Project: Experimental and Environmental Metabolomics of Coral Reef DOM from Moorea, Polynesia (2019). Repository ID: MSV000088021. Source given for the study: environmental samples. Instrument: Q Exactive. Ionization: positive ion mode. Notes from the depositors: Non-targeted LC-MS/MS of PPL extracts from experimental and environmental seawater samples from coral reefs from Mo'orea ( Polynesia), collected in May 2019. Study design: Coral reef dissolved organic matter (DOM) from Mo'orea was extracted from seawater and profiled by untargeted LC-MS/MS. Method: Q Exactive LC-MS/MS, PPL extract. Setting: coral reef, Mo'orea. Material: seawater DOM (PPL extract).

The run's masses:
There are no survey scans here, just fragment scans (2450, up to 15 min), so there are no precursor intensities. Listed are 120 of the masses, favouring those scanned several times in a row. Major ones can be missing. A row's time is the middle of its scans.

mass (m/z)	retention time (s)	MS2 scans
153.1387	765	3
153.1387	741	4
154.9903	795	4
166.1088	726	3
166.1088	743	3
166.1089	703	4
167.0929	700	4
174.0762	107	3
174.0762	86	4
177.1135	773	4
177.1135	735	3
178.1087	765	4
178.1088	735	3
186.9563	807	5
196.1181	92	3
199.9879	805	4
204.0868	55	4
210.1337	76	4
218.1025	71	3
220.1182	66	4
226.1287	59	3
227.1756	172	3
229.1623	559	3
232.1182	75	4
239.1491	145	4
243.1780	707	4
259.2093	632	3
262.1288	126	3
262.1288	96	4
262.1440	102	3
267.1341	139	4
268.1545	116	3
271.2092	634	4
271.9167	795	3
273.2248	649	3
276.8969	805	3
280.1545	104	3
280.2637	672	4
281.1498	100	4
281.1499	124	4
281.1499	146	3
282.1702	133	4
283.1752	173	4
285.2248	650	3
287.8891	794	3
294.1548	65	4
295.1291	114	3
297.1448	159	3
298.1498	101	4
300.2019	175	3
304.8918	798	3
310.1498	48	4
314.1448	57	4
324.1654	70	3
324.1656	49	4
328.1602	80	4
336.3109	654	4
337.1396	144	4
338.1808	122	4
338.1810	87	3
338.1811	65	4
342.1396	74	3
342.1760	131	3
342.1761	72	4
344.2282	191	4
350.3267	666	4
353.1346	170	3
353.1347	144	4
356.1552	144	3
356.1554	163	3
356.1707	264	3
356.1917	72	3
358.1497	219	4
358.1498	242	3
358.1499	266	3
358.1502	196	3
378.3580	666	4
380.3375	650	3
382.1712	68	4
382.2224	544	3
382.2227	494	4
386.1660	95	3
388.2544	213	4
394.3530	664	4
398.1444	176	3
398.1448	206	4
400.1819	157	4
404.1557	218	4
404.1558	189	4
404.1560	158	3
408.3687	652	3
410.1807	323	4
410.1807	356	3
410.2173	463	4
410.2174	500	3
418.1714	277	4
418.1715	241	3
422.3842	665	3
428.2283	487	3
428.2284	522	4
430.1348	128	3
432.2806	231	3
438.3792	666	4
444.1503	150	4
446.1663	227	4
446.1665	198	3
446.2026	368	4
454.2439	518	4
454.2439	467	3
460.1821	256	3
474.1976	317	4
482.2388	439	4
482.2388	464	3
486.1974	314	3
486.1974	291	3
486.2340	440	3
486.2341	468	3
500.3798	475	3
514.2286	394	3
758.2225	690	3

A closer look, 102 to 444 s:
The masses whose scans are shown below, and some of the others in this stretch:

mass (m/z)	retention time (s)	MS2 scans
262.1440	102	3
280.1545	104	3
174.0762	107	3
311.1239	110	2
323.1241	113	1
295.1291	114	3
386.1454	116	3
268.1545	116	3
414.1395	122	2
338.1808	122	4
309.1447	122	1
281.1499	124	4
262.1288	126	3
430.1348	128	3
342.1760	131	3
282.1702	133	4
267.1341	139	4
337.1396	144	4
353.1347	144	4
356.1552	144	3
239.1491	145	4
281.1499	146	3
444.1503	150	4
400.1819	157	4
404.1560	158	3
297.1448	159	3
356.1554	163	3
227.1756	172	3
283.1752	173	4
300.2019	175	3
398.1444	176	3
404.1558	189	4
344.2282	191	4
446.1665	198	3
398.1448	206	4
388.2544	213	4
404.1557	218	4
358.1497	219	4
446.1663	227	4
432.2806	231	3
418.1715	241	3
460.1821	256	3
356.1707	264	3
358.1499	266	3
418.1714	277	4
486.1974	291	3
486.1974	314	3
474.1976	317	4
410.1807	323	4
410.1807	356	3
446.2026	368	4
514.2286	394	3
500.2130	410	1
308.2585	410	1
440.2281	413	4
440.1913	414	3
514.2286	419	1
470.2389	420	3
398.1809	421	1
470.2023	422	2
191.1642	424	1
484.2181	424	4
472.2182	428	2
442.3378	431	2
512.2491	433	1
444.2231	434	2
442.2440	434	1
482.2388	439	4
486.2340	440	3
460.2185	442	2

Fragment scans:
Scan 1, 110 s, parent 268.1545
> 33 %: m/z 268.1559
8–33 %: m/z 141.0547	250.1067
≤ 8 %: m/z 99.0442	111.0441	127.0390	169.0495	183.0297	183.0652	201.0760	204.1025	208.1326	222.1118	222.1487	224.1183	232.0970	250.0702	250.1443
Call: Likely formula C14H21NO4 ([M+H]+, ion C14H22NO4+). Estimated probability 0.78.
Peaks:
- 99.0442 C5H7O2+
- 111.0441 C6H7O2+
- 127.0390 C6H7O3+
- 141.0547 C7H9O3+
- 169.0495 C8H9O4+ loss of C6H13N
- 183.0652 C9H11O4+ loss of C5H11N
- 204.1025 C12H14NO2+
- 208.1326 C12H18NO2+ loss of C2H4O2
- 222.1118 C12H16NO3+ loss of C2H6O
- 222.1487 C13H20NO2+ loss of CH2O2
- 250.1443 C14H20NO3+ loss of H2O
- 268.1559 C14H22NO4+ (precursor)

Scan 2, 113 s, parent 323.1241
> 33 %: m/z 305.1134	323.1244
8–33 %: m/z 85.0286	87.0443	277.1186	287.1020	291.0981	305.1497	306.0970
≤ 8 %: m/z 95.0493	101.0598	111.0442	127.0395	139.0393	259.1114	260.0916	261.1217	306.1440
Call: Tentative composition C15H19N2O6+. Estimated probability 0.78.
Peaks:
- 85.0286 C4H5O2+
- 87.0443 C4H7O2+
- 95.0493 C6H7O+
- 101.0598 C5H9O2+
- 111.0442 C6H7O2+
- 127.0395 C6H7O3+
- 139.0393 C7H7O3+
- 260.0916 C14H14NO4+ loss of CH5NO2
- 277.1186 C14H17N2O4+ loss of CH2O2
- 287.1020 C15H15N2O4+ loss of 2 H2O
- 291.0981 C14H15N2O5+ loss of CH4O
- 305.1134 C15H17N2O5+ loss of H2O
- 306.0970 C15H16NO6+ loss of NH3
- 323.1244 C15H19N2O6+ (precursor)

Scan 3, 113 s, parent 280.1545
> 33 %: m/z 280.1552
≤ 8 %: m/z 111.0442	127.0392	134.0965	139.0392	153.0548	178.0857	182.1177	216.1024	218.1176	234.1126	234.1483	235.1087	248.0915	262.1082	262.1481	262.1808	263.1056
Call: Tentative composition C15H22NO4+. Estimated probability 0.81.
Peaks:
- 111.0442 C6H7O2+
- 127.0392 C6H7O3+
- 134.0965 C9H12N+
- 139.0392 C7H7O3+
- 153.0548 C8H9O3+
- 178.0857 C10H12NO2+
- 182.1177 C10H16NO2+ loss of C5H6O2
- 216.1024 C13H14NO2+
- 218.1176 C13H16NO2+ loss of C2H6O2
- 234.1126 C13H16NO3+ loss of C2H6O
- 234.1483 C14H20NO2+ loss of CH2O2
- 280.1552 C15H22NO4+ (precursor)

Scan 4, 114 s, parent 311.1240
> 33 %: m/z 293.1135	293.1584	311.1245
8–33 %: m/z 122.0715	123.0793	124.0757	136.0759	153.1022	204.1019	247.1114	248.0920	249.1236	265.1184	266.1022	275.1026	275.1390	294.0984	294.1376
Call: Likely formula C14H18N2O6 ([M+H]+, ion C14H19N2O6+). Estimated probability 0.73.
Peaks:
- 124.0757 C7H10NO+
- 136.0759 C8H10NO+
- 153.1022 C8H13N2O+
- 204.1019 C12H14NO2+
- 248.0920 C13H14NO4+ loss of CH5NO2
- 249.1236 C13H17N2O3+ loss of CH2O3
- 265.1184 C13H17N2O4+ loss of CH2O2
- 266.1022 C13H16NO5+ loss of CH3NO
- 275.1026 C14H15N2O4+ loss of 2 H2O
- 293.1135 C14H17N2O5+ loss of H2O
- 294.0984 C14H16NO6+ loss of NH3
- 311.1245 C14H19N2O6+ (precursor)

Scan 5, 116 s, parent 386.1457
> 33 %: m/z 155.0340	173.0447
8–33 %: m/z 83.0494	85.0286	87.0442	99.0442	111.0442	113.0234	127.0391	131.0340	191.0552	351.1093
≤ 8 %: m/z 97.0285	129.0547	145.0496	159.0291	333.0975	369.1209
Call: Tentative composition C17H24NO9+. A better scan would help confirm this. Estimated probability 0.54.
Peaks:
- 83.0494 C5H7O+
- 85.0286 C4H5O2+
- 87.0442 C4H7O2+
- 97.0285 C5H5O2+
- 99.0442 C5H7O2+
- 111.0442 C6H7O2+
- 113.0234 C5H5O3+
- 127.0391 C6H7O3+
- 129.0547 C6H9O3+
- 131.0340 C5H7O4+
- 145.0496 C6H9O4+
- 155.0340 C7H7O4+
- 159.0291 C6H7O5+
- 173.0447 C7H9O5+
- 191.0552 C7H11O6+
- 333.0975 C17H17O7+ loss of 2 H2O + NH3

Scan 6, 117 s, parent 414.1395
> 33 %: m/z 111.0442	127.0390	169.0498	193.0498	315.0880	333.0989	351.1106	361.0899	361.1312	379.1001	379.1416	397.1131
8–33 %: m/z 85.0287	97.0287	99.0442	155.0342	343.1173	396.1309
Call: Likely formula C18H20O10 ([M+NH4]+, ion C18H24NO10+). Estimated probability 0.95.
Peaks:
- 85.0287 C4H5O2+
- 97.0287 C5H5O2+
- 99.0442 C5H7O2+
- 111.0442 C6H7O2+
- 127.0390 C6H7O3+
- 155.0342 C7H7O4+
- 169.0498 C8H9O4+
- 193.0498 C10H9O4+
- 397.1131 C18H21O10+ loss of NH3

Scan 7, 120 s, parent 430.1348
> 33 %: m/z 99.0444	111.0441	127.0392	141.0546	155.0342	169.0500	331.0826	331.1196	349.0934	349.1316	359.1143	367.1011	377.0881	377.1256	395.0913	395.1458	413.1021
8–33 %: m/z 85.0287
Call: Likely formula C18H20O11 ([M+NH4]+, ion C18H24NO11+).

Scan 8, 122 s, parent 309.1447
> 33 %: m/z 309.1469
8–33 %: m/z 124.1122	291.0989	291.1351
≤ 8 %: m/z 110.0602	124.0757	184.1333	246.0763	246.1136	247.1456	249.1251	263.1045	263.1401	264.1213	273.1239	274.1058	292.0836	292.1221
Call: Precursor loses H2O to 291.1351, 2 H2O to 273.1239, CH2O2 to 263.1401. By mass alone: 124.1122 C8H14N+, 124.0757 C7H10NO+, 110.0602 C6H8NO+.

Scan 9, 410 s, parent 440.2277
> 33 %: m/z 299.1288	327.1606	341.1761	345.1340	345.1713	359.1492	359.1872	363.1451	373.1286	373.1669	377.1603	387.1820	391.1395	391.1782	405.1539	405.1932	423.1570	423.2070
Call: Likely formula C22H30O8 ([M+NH4]+, ion C22H34NO8+).

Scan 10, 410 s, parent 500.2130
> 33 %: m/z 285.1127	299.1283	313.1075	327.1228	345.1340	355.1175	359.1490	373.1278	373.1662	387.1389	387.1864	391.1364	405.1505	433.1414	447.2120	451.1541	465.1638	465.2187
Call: Composition C23H34NO11+; not identified further. A better scan would help confirm this.

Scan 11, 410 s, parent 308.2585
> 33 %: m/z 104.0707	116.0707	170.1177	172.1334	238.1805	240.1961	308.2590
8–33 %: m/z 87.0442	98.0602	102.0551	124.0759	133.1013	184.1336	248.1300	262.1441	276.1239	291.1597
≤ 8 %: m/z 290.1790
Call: Tentative composition C19H34NO2+. Estimated probability 0.80.
Peaks:
- 87.0442 C4H7O2+
- 98.0602 C5H8NO+
- 102.0551 C4H8NO2+
- 104.0707 C4H10NO2+
- 116.0707 C5H10NO2+
- 124.0759 C7H10NO+
- 133.1013 C10H13+
- 170.1177 C9H16NO2+
- 172.1334 C9H18NO2+
- 184.1336 C10H18NO2+
- 238.1805 C14H24NO2+ loss of C5H10
- 240.1961 C14H26NO2+ loss of C5H8
- 308.2590 C19H34NO2+ (precursor)

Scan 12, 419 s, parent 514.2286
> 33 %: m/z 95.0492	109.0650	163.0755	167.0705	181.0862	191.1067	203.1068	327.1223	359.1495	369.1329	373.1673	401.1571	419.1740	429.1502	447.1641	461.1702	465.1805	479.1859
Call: Likely formula C24H32O11 ([M+NH4]+, ion C24H36NO11+). Estimated probability 0.97.
Peaks:
- 95.0492 C6H7O+
- 109.0650 C7H9O+
- 163.0755 C10H11O2+
- 167.0705 C9H11O3+
- 181.0862 C10H13O3+
- 191.1067 C12H15O2+
- 203.1068 C13H15O2+
- 369.1329 C21H21O6+

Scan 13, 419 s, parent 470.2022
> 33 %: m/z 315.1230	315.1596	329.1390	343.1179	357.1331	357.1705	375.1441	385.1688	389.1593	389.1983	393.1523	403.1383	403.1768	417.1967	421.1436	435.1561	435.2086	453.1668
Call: Likely formula C22H28O10 ([M+NH4]+, ion C22H32NO10+). Estimated probability 0.97.
Peaks:
- 315.1596 C19H23O4+
- 329.1390 C19H21O5+
- 343.1179 C19H19O6+
- 357.1331 C20H21O6+
- 357.1705 C21H25O5+
- 375.1441 C20H23O7+
- 389.1593 C21H25O7+
- 403.1383 C21H23O8+

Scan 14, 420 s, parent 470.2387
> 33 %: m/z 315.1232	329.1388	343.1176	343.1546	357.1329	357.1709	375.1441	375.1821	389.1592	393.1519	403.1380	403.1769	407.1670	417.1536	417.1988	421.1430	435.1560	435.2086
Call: Composition C23H36NO9+; not identified further.

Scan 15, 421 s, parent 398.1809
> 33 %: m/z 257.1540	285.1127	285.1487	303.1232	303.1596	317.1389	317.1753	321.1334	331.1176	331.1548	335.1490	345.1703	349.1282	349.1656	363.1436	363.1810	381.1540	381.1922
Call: Composition C19H28NO8+; not identified further. Estimated probability 1.00.
Peaks:
- 257.1540 C17H21O2+
- 285.1127 C17H17O4+
- 285.1487 C18H21O3+
- 303.1232 C17H19O5+
- 303.1596 C18H23O4+ loss of CH5NO4
- 317.1389 C18H21O5+
- 321.1334 C17H21O6+ loss of C2H7NO2
- 331.1176 C18H19O6+
- 335.1490 C18H23O6+ loss of CH5NO2
- 349.1282 C18H21O7+
- 363.1436 C19H23O7+ loss of H2O + NH3
- 381.1540 C19H25O8+ loss of NH3

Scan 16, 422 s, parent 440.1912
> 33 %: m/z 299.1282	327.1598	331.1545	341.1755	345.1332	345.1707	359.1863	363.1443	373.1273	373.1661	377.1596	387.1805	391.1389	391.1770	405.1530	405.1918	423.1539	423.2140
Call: Likely formula C21H26O9 ([M+NH4]+, ion C21H30NO9+). Estimated probability 0.95.
Peaks:
- 299.1282 C18H19O4+
- 327.1598 C20H23O4+
- 331.1545 C19H23O5+
- 345.1332 C19H21O6+
- 345.1707 C20H25O5+ loss of CH5NO4
- 363.1443 C19H23O7+ loss of C2H7NO2
- 377.1596 C20H25O7+ loss of CH5NO2
- 391.1389 C20H23O8+

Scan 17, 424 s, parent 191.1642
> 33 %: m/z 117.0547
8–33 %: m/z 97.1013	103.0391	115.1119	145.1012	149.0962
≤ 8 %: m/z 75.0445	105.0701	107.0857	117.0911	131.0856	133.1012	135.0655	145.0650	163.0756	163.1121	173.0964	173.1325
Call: Composition C10H23O3+; not identified further. A better scan would help confirm this. Much of the strong signal is not assigned to this ion.

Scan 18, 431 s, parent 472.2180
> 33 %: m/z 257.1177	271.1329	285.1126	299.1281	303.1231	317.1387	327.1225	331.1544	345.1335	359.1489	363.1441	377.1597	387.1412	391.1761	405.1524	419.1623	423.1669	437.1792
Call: Likely formula C22H30O10 ([M+NH4]+, ion C22H34NO10+). Estimated probability 0.95.
Peaks:
- 257.1177 C16H17O3+
- 327.1225 C19H19O5+
- 331.1544 C19H23O5+
- 345.1335 C19H21O6+
- 359.1489 C20H23O6+
- 363.1441 C19H23O7+
- 377.1597 C20H25O7+
- 391.1761 C21H27O7+

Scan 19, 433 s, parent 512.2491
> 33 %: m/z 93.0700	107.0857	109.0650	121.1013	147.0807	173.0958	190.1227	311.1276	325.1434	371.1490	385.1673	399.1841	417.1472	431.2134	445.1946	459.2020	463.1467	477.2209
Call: Composition C25H38NO10+; not identified further.

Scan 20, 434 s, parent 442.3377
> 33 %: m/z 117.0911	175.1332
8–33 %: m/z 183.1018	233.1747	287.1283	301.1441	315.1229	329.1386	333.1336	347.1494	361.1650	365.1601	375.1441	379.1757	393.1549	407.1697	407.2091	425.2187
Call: [M+NH4]+ of C21H44O8; probably PPG (7), CC(O)COC(C)COC(C)COC(C)COC(C)COC(C)COC(C)CO or a near isomer. Much of the strong signal is not assigned to this ion.

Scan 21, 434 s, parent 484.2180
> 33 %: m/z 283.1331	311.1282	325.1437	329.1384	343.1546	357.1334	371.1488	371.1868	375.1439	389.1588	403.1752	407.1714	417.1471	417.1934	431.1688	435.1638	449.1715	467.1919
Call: Likely formula C23H30O10 ([M+NH4]+, ion C23H34NO10+). Estimated probability 0.92.
Peaks:
- 325.1437 C20H21O4+
- 343.1546 C20H23O5+
- 357.1334 C20H21O6+
- 371.1488 C21H23O6+
- 371.1868 C22H27O5+
- 375.1439 C20H23O7+
- 389.1588 C21H25O7+
- 403.1752 C22H27O7+
- 407.1714 C21H27O8+ loss of C2H7NO2
- 467.1919 C23H31O10+ loss of NH3

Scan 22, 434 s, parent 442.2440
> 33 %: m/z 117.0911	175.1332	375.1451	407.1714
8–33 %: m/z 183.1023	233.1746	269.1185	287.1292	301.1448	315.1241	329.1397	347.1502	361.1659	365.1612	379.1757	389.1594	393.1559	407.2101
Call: Likely formula C22H32O8 ([M+NH4]+, ion C22H36NO8+).

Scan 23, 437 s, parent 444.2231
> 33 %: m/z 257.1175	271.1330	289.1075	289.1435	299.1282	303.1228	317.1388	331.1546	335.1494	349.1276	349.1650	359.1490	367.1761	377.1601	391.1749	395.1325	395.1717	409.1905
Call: Likely formula C21H30O9 ([M+NH4]+, ion C21H34NO9+). Estimated probability 0.84.
Peaks:
- 299.1282 C18H19O4+
- 317.1388 C18H21O5+
- 331.1546 C19H23O5+
- 335.1494 C18H23O6+
- 349.1276 C18H21O7+
- 349.1650 C19H25O6+
- 359.1490 C20H23O6+
- 367.1761 C19H27O7+ loss of C2H7NO2
- 377.1601 C20H25O7+
- 391.1749 C21H27O7+ loss of 2 H2O + NH3

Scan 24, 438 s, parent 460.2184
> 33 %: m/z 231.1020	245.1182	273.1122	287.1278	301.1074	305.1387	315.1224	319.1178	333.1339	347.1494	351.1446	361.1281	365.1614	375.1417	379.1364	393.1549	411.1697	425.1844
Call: Likely formula C21H30O10 ([M+NH4]+, ion C21H34NO10+). Estimated probability 0.87.
Peaks:
- 231.1020 C14H15O3+
- 245.1182 C15H17O3+
- 315.1224 C18H19O5+
- 333.1339 C18H21O6+
- 347.1494 C19H23O6+
- 351.1446 C18H23O7+
- 361.1281 C19H21O7+
- 393.1549 C20H25O8+

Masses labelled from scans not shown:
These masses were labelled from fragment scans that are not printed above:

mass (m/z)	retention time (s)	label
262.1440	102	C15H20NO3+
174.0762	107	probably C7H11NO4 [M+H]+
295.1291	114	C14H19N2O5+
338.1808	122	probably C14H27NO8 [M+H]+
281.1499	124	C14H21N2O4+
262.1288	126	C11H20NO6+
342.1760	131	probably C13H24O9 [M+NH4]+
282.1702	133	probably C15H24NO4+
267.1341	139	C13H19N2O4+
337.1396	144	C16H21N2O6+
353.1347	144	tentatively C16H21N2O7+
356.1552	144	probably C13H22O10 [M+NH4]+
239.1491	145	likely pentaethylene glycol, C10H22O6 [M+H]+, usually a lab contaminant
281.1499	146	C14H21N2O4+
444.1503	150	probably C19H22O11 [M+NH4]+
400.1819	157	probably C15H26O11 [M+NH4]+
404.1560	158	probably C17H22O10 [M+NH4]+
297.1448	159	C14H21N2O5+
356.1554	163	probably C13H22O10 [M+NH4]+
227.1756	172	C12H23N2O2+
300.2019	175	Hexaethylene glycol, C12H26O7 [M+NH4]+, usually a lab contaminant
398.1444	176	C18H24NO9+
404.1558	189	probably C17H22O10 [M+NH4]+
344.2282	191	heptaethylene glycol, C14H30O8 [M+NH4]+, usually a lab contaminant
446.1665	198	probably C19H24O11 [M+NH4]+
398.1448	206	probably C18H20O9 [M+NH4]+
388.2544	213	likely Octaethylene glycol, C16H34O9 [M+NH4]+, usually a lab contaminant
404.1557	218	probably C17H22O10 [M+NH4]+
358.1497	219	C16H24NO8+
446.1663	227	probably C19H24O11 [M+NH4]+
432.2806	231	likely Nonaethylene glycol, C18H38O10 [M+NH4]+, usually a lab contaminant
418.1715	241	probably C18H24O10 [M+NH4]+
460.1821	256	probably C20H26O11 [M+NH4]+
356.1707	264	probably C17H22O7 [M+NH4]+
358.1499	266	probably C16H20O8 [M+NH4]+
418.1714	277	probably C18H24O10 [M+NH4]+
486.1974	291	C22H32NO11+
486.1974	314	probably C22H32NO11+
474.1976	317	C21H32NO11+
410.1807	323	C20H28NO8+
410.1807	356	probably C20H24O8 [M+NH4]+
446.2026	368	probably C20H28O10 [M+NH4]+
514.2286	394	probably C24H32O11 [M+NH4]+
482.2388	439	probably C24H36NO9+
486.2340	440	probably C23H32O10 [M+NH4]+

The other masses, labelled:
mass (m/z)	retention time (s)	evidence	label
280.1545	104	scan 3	tentatively C15H22NO4+
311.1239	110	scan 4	probably C14H18N2O6 [M+H]+
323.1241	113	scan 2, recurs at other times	tentatively C15H19N2O6+ (perhaps background, or a peak's tail)
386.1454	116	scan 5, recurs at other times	tentatively C17H24NO9+ (perhaps background, or a peak's tail)
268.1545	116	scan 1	probably C14H21NO4 [M+H]+
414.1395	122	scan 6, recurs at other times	probably C18H20O10 [M+NH4]+ (perhaps background, or a peak's tail)
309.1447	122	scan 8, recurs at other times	unlabelled (perhaps background, or a peak's tail)
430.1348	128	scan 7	probably C18H20O11 [M+NH4]+
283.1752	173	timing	probably [M+H]+ of the molecule that gives 300.2019 (Hexaethylene glycol), usually a lab contaminant
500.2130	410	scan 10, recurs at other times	probably C23H34NO11+ (perhaps background, or a peak's tail)
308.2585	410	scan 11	tentatively C19H34NO2+
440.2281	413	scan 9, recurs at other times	probably C22H30O8 [M+NH4]+ (perhaps background, or a peak's tail)
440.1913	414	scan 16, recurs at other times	probably C21H26O9 [M+NH4]+ (perhaps background, or a peak's tail)
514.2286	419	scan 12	probably C24H32O11 [M+NH4]+
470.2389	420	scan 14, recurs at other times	probably C23H36NO9+ (perhaps background, or a peak's tail)
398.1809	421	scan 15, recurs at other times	C19H28NO8+ (perhaps background, or a peak's tail)
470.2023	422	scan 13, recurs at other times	probably C22H28O10 [M+NH4]+ (perhaps background, or a peak's tail)
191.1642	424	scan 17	probably C10H23O3+ (the spectrum may be mixed)
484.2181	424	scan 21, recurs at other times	probably C23H30O10 [M+NH4]+ (perhaps background, or a peak's tail)
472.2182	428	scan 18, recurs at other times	probably C22H30O10 [M+NH4]+ (perhaps background, or a peak's tail)
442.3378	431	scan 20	likely PPG (7) or an isomer, C21H44O8 [M+NH4]+ (the spectrum may be mixed), usually a lab contaminant
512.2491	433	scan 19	probably C25H38NO10+
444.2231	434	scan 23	probably C21H30O9 [M+NH4]+
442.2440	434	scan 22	probably C22H32O8 [M+NH4]+
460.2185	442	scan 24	probably C21H30O10 [M+NH4]+

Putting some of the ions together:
- At 175 s, 2 masses probably come from one molecule, Hexaethylene glycol (C12H26O7), usually a lab contaminant: 300.2019 [M+NH4]+ and 283.1752 [M+H]+.